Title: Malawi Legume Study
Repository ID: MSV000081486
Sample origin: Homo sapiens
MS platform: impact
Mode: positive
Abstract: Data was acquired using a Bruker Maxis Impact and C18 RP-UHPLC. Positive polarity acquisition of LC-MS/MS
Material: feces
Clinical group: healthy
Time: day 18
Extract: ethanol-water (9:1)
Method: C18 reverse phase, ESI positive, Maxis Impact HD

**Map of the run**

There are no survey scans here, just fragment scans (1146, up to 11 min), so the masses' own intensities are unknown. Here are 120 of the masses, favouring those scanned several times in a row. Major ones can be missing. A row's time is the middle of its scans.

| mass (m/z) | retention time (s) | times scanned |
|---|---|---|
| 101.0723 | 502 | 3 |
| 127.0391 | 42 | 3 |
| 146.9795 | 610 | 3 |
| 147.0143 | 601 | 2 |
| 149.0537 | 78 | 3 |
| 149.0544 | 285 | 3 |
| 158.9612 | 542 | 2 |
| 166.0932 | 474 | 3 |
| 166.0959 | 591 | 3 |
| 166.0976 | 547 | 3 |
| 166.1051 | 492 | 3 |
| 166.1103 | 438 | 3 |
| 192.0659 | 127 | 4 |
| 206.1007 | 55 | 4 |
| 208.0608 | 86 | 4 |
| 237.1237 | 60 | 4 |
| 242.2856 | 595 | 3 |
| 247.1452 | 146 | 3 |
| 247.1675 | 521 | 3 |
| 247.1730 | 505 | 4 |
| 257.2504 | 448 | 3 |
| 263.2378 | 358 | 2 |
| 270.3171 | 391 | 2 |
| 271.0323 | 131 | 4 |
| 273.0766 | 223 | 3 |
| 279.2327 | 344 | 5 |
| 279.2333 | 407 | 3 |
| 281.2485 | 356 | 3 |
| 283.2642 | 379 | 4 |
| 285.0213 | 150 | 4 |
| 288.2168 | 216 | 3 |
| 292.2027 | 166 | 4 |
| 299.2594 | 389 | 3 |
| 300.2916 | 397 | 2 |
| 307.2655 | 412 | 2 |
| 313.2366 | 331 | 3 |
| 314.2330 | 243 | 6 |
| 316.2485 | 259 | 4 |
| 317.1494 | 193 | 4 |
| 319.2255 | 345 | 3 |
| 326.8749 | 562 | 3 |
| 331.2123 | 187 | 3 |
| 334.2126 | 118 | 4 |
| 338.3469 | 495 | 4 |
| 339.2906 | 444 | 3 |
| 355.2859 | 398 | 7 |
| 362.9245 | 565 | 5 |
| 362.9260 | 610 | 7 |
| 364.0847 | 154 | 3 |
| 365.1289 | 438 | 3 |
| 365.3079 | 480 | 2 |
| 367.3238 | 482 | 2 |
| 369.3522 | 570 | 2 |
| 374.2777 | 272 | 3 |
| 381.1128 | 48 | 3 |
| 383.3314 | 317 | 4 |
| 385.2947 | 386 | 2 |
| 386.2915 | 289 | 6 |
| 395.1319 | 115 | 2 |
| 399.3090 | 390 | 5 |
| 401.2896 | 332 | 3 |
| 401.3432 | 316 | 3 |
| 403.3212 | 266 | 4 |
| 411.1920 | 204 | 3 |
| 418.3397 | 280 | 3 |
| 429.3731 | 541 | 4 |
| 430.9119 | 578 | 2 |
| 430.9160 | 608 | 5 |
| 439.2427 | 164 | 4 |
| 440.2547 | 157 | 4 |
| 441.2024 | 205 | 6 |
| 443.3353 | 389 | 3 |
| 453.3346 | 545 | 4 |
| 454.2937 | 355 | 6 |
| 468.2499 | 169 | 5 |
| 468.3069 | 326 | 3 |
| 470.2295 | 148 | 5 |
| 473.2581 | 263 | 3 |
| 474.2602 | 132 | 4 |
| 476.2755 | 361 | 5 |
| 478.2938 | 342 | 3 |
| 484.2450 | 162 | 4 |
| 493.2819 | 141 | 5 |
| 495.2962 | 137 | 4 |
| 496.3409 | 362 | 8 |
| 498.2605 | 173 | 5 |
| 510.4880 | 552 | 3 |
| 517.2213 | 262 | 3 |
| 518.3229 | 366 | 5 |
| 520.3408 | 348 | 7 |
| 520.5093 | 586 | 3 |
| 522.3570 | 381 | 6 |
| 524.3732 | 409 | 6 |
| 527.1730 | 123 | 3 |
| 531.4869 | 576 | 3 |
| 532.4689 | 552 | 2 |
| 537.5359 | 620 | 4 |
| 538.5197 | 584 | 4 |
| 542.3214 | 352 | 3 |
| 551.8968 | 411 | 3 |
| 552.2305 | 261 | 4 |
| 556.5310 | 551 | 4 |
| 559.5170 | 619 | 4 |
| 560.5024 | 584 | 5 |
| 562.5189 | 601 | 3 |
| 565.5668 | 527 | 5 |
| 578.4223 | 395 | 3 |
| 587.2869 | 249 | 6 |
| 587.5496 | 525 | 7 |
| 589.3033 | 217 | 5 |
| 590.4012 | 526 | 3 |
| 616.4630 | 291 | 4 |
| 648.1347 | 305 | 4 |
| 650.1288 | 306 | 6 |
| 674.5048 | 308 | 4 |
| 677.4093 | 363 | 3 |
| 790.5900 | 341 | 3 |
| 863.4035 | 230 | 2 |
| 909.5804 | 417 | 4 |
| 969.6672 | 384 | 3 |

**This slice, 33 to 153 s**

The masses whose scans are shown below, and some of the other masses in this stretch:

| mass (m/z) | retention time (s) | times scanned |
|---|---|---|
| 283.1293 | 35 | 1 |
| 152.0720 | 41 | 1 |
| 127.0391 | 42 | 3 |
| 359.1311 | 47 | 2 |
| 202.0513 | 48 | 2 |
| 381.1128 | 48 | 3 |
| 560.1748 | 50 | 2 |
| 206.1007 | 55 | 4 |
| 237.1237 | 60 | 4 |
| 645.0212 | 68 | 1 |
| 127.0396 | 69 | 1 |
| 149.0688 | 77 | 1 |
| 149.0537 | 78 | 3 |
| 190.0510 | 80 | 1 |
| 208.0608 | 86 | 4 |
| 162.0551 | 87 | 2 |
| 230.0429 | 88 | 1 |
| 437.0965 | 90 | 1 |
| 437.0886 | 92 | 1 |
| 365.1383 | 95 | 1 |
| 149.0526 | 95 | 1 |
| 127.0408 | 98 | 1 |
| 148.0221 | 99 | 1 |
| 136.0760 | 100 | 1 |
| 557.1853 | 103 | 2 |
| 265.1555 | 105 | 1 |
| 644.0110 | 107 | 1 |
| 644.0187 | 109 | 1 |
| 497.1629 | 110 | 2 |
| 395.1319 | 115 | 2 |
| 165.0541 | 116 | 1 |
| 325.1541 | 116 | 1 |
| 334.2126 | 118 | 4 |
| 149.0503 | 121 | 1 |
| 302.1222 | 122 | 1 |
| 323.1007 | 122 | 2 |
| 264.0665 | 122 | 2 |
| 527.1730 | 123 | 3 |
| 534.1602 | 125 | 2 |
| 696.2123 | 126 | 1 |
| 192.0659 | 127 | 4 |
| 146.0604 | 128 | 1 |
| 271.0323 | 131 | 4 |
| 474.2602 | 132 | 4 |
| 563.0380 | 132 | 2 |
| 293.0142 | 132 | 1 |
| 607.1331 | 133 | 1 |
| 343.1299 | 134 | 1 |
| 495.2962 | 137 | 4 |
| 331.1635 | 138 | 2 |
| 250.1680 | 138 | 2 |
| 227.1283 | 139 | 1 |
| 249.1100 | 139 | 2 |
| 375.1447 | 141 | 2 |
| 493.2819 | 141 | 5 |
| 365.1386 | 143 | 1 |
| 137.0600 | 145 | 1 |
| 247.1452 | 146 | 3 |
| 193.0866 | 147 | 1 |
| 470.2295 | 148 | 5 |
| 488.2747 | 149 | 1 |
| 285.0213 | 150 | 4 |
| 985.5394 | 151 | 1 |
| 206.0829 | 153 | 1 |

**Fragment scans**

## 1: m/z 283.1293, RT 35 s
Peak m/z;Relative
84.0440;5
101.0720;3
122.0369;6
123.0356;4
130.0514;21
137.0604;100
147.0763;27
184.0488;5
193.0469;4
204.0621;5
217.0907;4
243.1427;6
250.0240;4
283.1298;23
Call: C13H19N2O5+; most likely C13H18N2O5 as [M+H]+. No structure assigned. Class: Carboxylic acids and derivatives.
Peak assignments: 84.0440 = C4H6NO+ | 137.0604 = C8H9O2+ | 147.0763 = C5H11N2O3+ | 283.1298 = C13H19N2O5+ (precursor)
Structure candidates for C13H18N2O5 [M+H]+, most likely first: COc1cc(CNC(CCC(N)=O)C(=O)O)ccc1O 0.13 | COc1cc(CNC(=O)CCC(N)C(=O)O)ccc1O (in silico) 0.06 | other 0.81

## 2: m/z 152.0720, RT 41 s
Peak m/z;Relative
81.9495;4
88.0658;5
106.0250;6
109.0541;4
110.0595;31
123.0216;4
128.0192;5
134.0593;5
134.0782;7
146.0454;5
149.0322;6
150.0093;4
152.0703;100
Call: Tentative composition C8H10NO2+. This scan alone may not settle the call.

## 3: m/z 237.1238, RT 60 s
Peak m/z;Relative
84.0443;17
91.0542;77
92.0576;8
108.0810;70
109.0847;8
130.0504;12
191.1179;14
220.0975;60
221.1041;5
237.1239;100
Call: C12H17N2O3+; most likely C12H16N2O3 as [M+H]+. No structure assigned. Class: Carboxylic acids and derivatives.
Peak assignments: 84.0443 = C4H6NO+ | 91.0542 = C7H7+ | 108.0810 = C7H10N+ | 130.0504 = C5H8NO3+ | 191.1179 = C11H15N2O+ | 220.0975 = C12H14NO3+ | 237.1239 = C12H17N2O3+ (precursor)
Structure candidates for C12H16N2O3 [M+H]+, most likely first: 2-amino-5-(benzylamino)-5-oxopentanoic acid, NC(CCC(=O)NCc1ccccc1)C(=O)O (in silico) 0.22 | other 0.78

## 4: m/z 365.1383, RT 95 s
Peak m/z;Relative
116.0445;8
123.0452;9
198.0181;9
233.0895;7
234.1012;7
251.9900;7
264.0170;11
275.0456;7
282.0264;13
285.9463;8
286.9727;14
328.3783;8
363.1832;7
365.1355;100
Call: Tentative composition C20H22NaO5+. Another ion of the same compound would help confirm this.

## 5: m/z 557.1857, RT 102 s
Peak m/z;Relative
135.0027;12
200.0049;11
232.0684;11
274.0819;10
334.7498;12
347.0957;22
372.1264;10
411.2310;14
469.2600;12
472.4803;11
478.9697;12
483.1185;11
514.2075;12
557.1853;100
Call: Tentative composition C23H34NaO14+. This scan alone may not settle the call.

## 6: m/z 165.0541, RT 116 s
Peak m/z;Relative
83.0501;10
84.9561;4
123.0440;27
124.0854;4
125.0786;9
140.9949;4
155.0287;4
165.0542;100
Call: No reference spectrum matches. Formula: undetermined. Precursor loses C2H2O to 123.0440. Fragments with one fitting formula: 83.0501 C5H7O+.

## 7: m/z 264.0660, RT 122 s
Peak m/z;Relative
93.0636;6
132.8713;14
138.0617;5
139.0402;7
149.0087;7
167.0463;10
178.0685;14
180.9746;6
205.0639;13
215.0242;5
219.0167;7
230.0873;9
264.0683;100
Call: The ion is C11H15NNaO3S+. Another ion of the same compound would help confirm this.

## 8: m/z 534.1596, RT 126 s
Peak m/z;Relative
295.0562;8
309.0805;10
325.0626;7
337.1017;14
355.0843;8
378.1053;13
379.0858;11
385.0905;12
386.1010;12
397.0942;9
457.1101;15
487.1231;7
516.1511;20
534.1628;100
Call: Tentative composition C25H28NO12+. This scan alone may not settle the call.
Peak assignments: 309.0805 = C11H17O10+ | 378.1053 = C14H20NO11+ | 379.0858 = C14H19O12+ | 385.0905 = C20H17O8+ | 386.1010 = C23H16NO5+ | 457.1101 = C23H21O10+ | 487.1231 = C24H23O11+ | 516.1511 = C25H26NO11+ | 534.1628 = C25H28NO12+ (precursor)

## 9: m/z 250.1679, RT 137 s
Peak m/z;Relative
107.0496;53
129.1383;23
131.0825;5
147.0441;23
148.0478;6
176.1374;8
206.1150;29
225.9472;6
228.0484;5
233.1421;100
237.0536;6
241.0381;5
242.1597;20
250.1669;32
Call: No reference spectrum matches. Formula: undetermined. Precursor loses NH3 to 233.1421. Fragments with one fitting formula: 129.1383 C7H17N2+.

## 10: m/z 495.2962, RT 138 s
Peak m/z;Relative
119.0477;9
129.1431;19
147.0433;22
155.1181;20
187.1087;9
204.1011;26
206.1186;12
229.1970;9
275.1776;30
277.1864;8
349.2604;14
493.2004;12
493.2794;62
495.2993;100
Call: C28H39N4O4+; most likely C28H38N4O4 as [M+H]+. No structure assigned. Class: Macrolactams. This scan alone may not settle the call.
Peak assignments: 147.0433 = C9H7O2+ | 155.1181 = C8H15N2O+ | 187.1087 = C8H15N2O3+ | 204.1011 = C12H14NO2+ | 206.1186 = C12H16NO2+ | 229.1970 = C17H25+ | 277.1864 = C11H25N4O4+ | 349.2604 = C19H33N4O2+ | 495.2993 = C28H39N4O4+ (precursor)
Structure candidates for C28H38N4O4 [M+H]+, most likely first: O=C1CC(c2ccc(O)cc2)NCCCNCCCCN(C(=O)C=Cc2ccc(O)cc2)CCCN1 0.08 | O=C1CC2NCCCNCCCCN(CCCN1)C(=O)CCc1ccc(O)c(c1)Oc1ccc2cc1 (in silico) 0.08 | other 0.84

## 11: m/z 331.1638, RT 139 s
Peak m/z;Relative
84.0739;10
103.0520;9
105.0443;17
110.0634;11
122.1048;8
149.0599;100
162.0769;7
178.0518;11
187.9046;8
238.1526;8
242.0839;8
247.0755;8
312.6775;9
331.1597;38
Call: C18H23N2O4+; most likely C18H22N2O4 as [M+H]+. No structure assigned. This scan alone may not settle the call.
Peak assignments: 105.0443 = C6H5N2+ | 149.0599 = C9H9O2+ | 162.0769 = C6H12NO4+

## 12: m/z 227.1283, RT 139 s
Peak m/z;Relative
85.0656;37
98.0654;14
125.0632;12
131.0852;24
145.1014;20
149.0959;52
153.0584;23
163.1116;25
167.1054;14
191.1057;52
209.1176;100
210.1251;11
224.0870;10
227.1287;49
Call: Tentatively 12-hydroxyjasmonic acid, O=C(O)CC1CCC(=O)C1CC=CCCO or a related isomer (C12H18O4, [M+H]+).
Peak assignments: 85.0656 = C5H9O+ | 131.0852 = C10H11+ | 145.1014 = C11H13+ | 149.0959 = C10H13O+ | 163.1116 = C11H15O+ | 167.1054 = C10H15O2+ | 191.1057 = C12H15O2+ | 209.1176 = C12H17O3+ | 227.1287 = C12H19O4+ (precursor)
Structure candidates for C12H18O4 [M+H]+, most likely first: 12-hydroxyjasmonic acid, O=C(O)CC1CCC(=O)C1CC=CCCO 0.44 | 4'-hydroxyjasmonic acid, CC(O)C=CCC1C(=O)CCC1CC(=O)O 0.03 | other 0.53

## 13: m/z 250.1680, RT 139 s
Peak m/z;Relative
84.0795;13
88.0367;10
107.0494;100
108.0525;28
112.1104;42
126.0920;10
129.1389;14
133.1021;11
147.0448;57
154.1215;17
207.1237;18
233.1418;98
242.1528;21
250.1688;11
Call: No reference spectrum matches. Formula: undetermined. Precursor loses NH3 to 233.1418. Fragments with one fitting formula: 129.1389 C7H17N2+.

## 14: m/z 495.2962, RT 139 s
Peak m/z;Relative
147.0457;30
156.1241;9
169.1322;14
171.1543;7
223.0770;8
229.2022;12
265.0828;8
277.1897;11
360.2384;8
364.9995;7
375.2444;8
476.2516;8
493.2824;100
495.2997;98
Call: Tentative composition C28H39N4O4+. This scan alone may not settle the call.

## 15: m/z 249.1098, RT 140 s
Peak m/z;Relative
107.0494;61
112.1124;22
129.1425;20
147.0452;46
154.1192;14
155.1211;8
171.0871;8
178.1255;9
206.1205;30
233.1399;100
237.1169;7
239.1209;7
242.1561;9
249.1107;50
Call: Comes out with scan 12, and together they fit one molecule, C12H18O4, as [M+H]+ there and [M+Na]+ here. The ion is then C12H18NaO4+.

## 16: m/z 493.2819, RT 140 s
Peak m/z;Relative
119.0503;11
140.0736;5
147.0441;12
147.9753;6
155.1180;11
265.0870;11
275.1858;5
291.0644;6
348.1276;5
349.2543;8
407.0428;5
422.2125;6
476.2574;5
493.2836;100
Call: C28H37N4O4+; most likely C28H36N4O4 as [M+H]+. No structure assigned. This scan alone may not settle the call.
Peak assignments: 119.0503 = C8H7O+ | 147.0441 = C9H7O2+ | 155.1180 = C8H15N2O+ | 265.0870 = C17H13O3+ | 275.1858 = C15H23N4O+ | 291.0644 = C18H11O4+ | 349.2543 = C25H33O+ | 476.2574 = C28H34N3O4+ | 493.2836 = C28H37N4O4+ (precursor)
Structure candidates for C28H36N4O4 [M+H]+, most likely first: O=C1C2c3cc(ccc3OC2c2ccc(O)cc2)C2CC(O)=NCCCN1CCCCNCCCN2 0.30 | O=C1CC2NCCCNCCCCN(CCCN1)C(=O)C1c3c(cccc32)OC1c1ccc(O)cc1 0.09 | O=C1CC2NCCCNCCCCN(CCCN1)C(=O)C=Cc1ccc(O)c(c1)Oc1ccc2cc1 0.04 | other 0.57

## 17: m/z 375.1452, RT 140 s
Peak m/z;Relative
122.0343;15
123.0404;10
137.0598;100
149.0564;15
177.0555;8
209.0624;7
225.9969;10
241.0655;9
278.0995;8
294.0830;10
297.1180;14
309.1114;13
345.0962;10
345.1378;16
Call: C20H23O7+; most likely C20H22O7 as [M+H]+. No structure assigned. This scan alone may not settle the call.
Peak assignments: 137.0598 = C8H9O2+ | 177.0555 = C10H9O3+ | 309.1114 = C19H17O4+ | 345.0962 = C18H17O7+
Structure candidates for C20H22O7 [M+H]+, most likely first: Nortrachelogenin, COc1cc(CC2COC(=O)C2(O)Cc2ccc(O)c(OC)c2)ccc1O 0.08 | Hydroxymatairesinol, COc1cc(CC2C(=O)OCC2C(O)c2ccc(O)c(OC)c2)ccc1O 0.03 | other 0.89

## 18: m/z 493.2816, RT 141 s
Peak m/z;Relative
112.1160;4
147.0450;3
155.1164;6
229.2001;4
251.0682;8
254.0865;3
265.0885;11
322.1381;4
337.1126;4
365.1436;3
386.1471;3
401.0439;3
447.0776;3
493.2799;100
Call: Tentative composition C28H37N4O4+. This scan alone may not settle the call.

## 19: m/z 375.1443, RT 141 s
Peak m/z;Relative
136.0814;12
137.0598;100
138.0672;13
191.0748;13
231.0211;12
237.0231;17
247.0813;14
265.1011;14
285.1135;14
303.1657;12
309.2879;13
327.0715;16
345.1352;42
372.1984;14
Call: C20H23O7+; most likely C20H22O7 as [M+H]+. No structure assigned.
Peak assignments: 137.0598 = C8H9O2+ | 247.0813 = C10H15O7+ | 285.1135 = C17H17O4+ | 345.1352 = C19H21O6+
Structure candidates for C20H22O7 [M+H]+, most likely first: Nortrachelogenin, COc1cc(CC2COC(=O)C2(O)Cc2ccc(O)c(OC)c2)ccc1O 0.10 | Hydroxymatairesinol, COc1cc(CC2C(=O)OCC2C(O)c2ccc(O)c(OC)c2)ccc1O 0.03 | other 0.87

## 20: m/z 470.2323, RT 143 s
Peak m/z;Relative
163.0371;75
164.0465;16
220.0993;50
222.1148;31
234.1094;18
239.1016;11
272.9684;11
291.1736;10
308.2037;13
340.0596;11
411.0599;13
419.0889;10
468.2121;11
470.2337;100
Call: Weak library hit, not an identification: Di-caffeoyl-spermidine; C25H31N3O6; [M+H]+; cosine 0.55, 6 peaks. Formula: undetermined.

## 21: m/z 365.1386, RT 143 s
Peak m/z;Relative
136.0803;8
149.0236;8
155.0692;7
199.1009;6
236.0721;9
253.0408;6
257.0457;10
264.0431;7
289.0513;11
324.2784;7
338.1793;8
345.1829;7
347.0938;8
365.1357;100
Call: Tentative composition C20H22NaO5+. Another ion of the same compound would help confirm this.

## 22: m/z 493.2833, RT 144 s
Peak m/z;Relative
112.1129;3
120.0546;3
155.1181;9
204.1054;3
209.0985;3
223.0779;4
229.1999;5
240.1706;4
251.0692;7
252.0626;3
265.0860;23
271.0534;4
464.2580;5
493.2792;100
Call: C28H37N4O4+; most likely C28H36N4O4 as [M+H]+. No structure assigned. This scan alone may not settle the call.
Peak assignments: 112.1129 = C7H14N+ | 120.0546 = C6H6N3+ | 155.1181 = C8H15N2O+ | 240.1706 = C12H22N3O2+ | 251.0692 = C16H11O3+ | 265.0860 = C17H13O3+ | 464.2580 = C27H34N3O4+ | 493.2792 = C28H37N4O4+ (precursor)
Structure candidates for C28H36N4O4 [M+H]+, most likely first: O=C1C2c3cc(ccc3OC2c2ccc(O)cc2)C2CC(O)=NCCCN1CCCCNCCCN2 0.30 | O=C1CC2NCCCNCCCCN(CCCN1)C(=O)C1c3c(cccc32)OC1c1ccc(O)cc1 0.09 | O=C1CC2NCCCNCCCCN(CCCN1)C(=O)C=Cc1ccc(O)c(c1)Oc1ccc2cc1 0.04 | other 0.57

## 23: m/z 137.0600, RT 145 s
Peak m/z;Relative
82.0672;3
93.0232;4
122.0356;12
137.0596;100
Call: C8H9O2+; most likely C8H8O2 as [M+H]+. No structure assigned.
Structure candidates for C8H8O2 [M+H]+, most likely first: 7-methyl-2H-furo[2,3-c]pyran, CC1=C2OCC=C2C=CO1 0.07 | 2-methoxy-4-methylcyclohexa-1,3-dien-5-yn-1-ol, COc1cc(C)c#cc1O 0.04 | 4,5-dimethyl-7-oxabicyclo[4.1.0]hepta-1(6),2,4-trien-3-ol, Cc1c(O)cc2c(c1C)O2 0.03 | other 0.86

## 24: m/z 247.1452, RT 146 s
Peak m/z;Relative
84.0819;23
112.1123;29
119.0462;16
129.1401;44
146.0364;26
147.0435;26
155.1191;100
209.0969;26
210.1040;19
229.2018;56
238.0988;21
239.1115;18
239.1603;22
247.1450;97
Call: Tentative composition C14H19N2O2+. This scan alone may not settle the call.

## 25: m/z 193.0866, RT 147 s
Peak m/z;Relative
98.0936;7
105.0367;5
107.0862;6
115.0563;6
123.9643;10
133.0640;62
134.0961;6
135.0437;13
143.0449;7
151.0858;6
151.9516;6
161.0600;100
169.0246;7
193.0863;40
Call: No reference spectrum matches. Candidate ion formulas, none certain: C11H13O3+ 0.91. If C11H13O3+: fragments: 161.0600 C10H9O2+, 135.0437 C8H7O2+, 133.0640 C9H9O+, 107.0862 C8H11+. Precursor loses CH4O to 161.0600.

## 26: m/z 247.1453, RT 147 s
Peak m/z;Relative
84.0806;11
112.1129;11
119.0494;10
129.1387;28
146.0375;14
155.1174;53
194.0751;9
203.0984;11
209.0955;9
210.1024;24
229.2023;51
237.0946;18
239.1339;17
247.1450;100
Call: Tentative composition C14H19N2O2+. This scan alone may not settle the call.

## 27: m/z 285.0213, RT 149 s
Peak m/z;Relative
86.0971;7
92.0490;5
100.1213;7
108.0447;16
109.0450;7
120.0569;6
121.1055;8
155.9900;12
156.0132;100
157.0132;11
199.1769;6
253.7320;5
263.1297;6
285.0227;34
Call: The ion is C10H10ClN4O2S+.

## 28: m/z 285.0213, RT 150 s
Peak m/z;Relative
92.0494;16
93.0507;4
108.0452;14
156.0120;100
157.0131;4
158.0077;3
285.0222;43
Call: Likely Sulfachloropyridazine, Nc1ccc(S(=O)(=O)Nc2ccc(Cl)nn2)cc1 (C10H9ClN4O2S, [M+H]+). Class: Benzene and substituted derivatives.
Peak assignments: 92.0494 = C6H6N+ from *c1ccc(N)cc1 | 108.0452 = C6H6NO+ | 156.0120 = C6H6NO2S+ from *S(=O)(=O)c1ccc(N)cc1 | 285.0222 = C10H10ClN4O2S+ (precursor)
Structure candidates for C10H9ClN4O2S [M+H]+, most likely first: Sulfachloropyridazine, Nc1ccc(S(=O)(=O)Nc2ccc(Cl)nn2)cc1 0.88 | Sulfaclozine, Nc1ccc(S(=O)(=O)Nc2cncc(Cl)n2)cc1 0.04 | other 0.08

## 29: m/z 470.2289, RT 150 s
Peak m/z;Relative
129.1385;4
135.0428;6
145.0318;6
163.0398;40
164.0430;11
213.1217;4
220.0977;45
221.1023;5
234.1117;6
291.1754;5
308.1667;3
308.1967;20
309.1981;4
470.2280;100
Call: C25H31N3O6, [M+H]+: Di-caffeoyl-spermidine or an isomer (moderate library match). O=C(C=Cc1ccc(O)c(O)c1)NCCCCNCCCNC(=O)C=Cc1ccc(O)c(O)c1.
Peak assignments: 129.1385 = C7H17N2+ | 163.0398 = C9H7O3+ | 220.0977 = C12H14NO3+ | 234.1117 = C13H16NO3+ | 291.1754 = C21H23O+ | 308.1967 = C16H26N3O3+ | 470.2280 = C25H32N3O6+ (precursor)

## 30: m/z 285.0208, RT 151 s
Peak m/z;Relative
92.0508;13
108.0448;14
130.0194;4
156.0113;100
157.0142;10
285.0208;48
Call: [M+H]+ of C10H9ClN4O2S; best candidate, uncertain: Sulfachloropyridazine, Nc1ccc(S(=O)(=O)Nc2ccc(Cl)nn2)cc1. Class: Benzene and substituted derivatives. This scan alone may not settle the call.
Peak assignments: 108.0448 = C6H6NO+ | 156.0113 = C6H6NO2S+ | 285.0208 = C10H10ClN4O2S+ (precursor)
Structure candidates for C10H9ClN4O2S [M+H]+, most likely first: Sulfachloropyridazine, Nc1ccc(S(=O)(=O)Nc2ccc(Cl)nn2)cc1 0.54 | Sulfaclozine, Nc1ccc(S(=O)(=O)Nc2cncc(Cl)n2)cc1 0.33 | sulfachlorpyrazine, Nc1ccc(S(=O)(=O)Nc2cnc(Cl)cn2)cc1 0.03 | other 0.10

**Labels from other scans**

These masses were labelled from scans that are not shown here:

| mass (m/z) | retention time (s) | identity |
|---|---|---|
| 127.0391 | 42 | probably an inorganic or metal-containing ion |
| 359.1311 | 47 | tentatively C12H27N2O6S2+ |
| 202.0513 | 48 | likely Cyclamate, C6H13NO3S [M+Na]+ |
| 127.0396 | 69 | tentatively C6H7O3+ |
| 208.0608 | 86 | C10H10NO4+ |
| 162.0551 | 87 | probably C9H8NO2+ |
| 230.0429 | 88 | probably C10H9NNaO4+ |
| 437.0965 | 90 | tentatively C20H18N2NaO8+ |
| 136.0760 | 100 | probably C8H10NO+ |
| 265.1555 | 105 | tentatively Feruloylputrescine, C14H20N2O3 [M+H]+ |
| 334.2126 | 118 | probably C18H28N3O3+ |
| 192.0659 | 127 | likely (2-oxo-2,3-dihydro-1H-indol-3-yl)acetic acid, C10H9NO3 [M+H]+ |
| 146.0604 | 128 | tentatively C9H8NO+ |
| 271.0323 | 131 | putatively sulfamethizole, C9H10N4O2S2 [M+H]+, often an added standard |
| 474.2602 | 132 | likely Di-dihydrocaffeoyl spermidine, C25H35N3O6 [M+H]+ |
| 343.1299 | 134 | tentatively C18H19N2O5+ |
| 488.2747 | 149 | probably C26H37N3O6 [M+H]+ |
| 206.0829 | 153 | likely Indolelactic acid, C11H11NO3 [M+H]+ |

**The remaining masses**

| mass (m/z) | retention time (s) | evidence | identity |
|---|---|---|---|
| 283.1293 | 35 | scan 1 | probably C13H18N2O5 [M+H]+ |
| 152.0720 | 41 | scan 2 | tentatively C8H10NO2+ |
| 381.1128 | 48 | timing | probably [2M+Na]+ of the molecule that gives 202.0513 (likely Cyclamate) |
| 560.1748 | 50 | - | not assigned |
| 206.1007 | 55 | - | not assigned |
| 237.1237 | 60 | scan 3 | probably C12H16N2O3 [M+H]+ |
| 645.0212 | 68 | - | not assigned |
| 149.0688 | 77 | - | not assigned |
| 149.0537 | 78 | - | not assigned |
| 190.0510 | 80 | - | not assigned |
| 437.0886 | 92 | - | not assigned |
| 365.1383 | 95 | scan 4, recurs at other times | tentatively C20H22NaO5+ (perhaps background, or a peak's tail) |
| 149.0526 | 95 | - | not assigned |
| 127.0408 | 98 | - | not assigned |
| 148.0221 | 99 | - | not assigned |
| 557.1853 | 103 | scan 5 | tentatively C23H34NaO14+ |
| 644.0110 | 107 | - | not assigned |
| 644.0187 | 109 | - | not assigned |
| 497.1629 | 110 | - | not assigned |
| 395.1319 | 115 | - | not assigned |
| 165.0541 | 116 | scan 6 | not assigned |
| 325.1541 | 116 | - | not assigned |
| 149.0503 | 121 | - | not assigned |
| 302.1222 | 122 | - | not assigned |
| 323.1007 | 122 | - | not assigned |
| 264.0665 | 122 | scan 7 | probably C11H15NNaO3S+ |
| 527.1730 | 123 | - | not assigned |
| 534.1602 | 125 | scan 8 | tentatively C25H28NO12+ |
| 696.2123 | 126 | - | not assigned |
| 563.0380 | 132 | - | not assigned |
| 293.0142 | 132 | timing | probably [M+Na]+ of the molecule that gives 271.0323 (putatively sulfamethizole), often an added standard |
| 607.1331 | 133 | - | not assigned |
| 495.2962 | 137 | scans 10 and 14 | probably C28H38N4O4 [M+H]+ |
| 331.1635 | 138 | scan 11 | probably C18H22N2O4 [M+H]+ |
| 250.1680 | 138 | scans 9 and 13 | not assigned |
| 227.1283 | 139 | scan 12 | tentatively 12-hydroxyjasmonic acid or an isomer, C12H18O4 [M+H]+ |
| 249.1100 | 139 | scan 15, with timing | probably [M+Na]+ of the molecule that gives 227.1283 (tentatively 12-hydroxyjasmonic acid or an isomer) |
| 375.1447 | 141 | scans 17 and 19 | probably C20H22O7 [M+H]+ |
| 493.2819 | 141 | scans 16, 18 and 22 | probably C28H36N4O4 [M+H]+ |
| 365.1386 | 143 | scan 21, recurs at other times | tentatively C20H22NaO5+ (perhaps background, or a peak's tail) |
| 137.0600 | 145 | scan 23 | probably C8H8O2 [M+H]+ |
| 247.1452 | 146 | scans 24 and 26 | tentatively C14H19N2O2+ |
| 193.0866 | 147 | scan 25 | not assigned |
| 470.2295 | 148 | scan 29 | tentatively Di-caffeoyl-spermidine or an isomer, C25H31N3O6 [M+H]+ |
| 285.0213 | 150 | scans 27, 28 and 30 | likely Sulfachloropyridazine, C10H9ClN4O2S [M+H]+, often an added standard |
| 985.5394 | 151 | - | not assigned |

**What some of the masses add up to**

- At 48 s, 2 masses probably come from one molecule, likely Cyclamate (C6H13NO3S): 202.0513 [M+Na]+ and 381.1128 [2M+Na]+.
- At 131 s, 2 masses probably come from one molecule, putatively sulfamethizole (C9H10N4O2S2), often an added standard: 271.0323 [M+H]+ and 293.0142 [M+Na]+.
- At 139 s, 2 masses probably come from one molecule, tentatively 12-hydroxyjasmonic acid or an isomer (C12H18O4): 227.1283 [M+H]+ and 249.1100 [M+Na]+.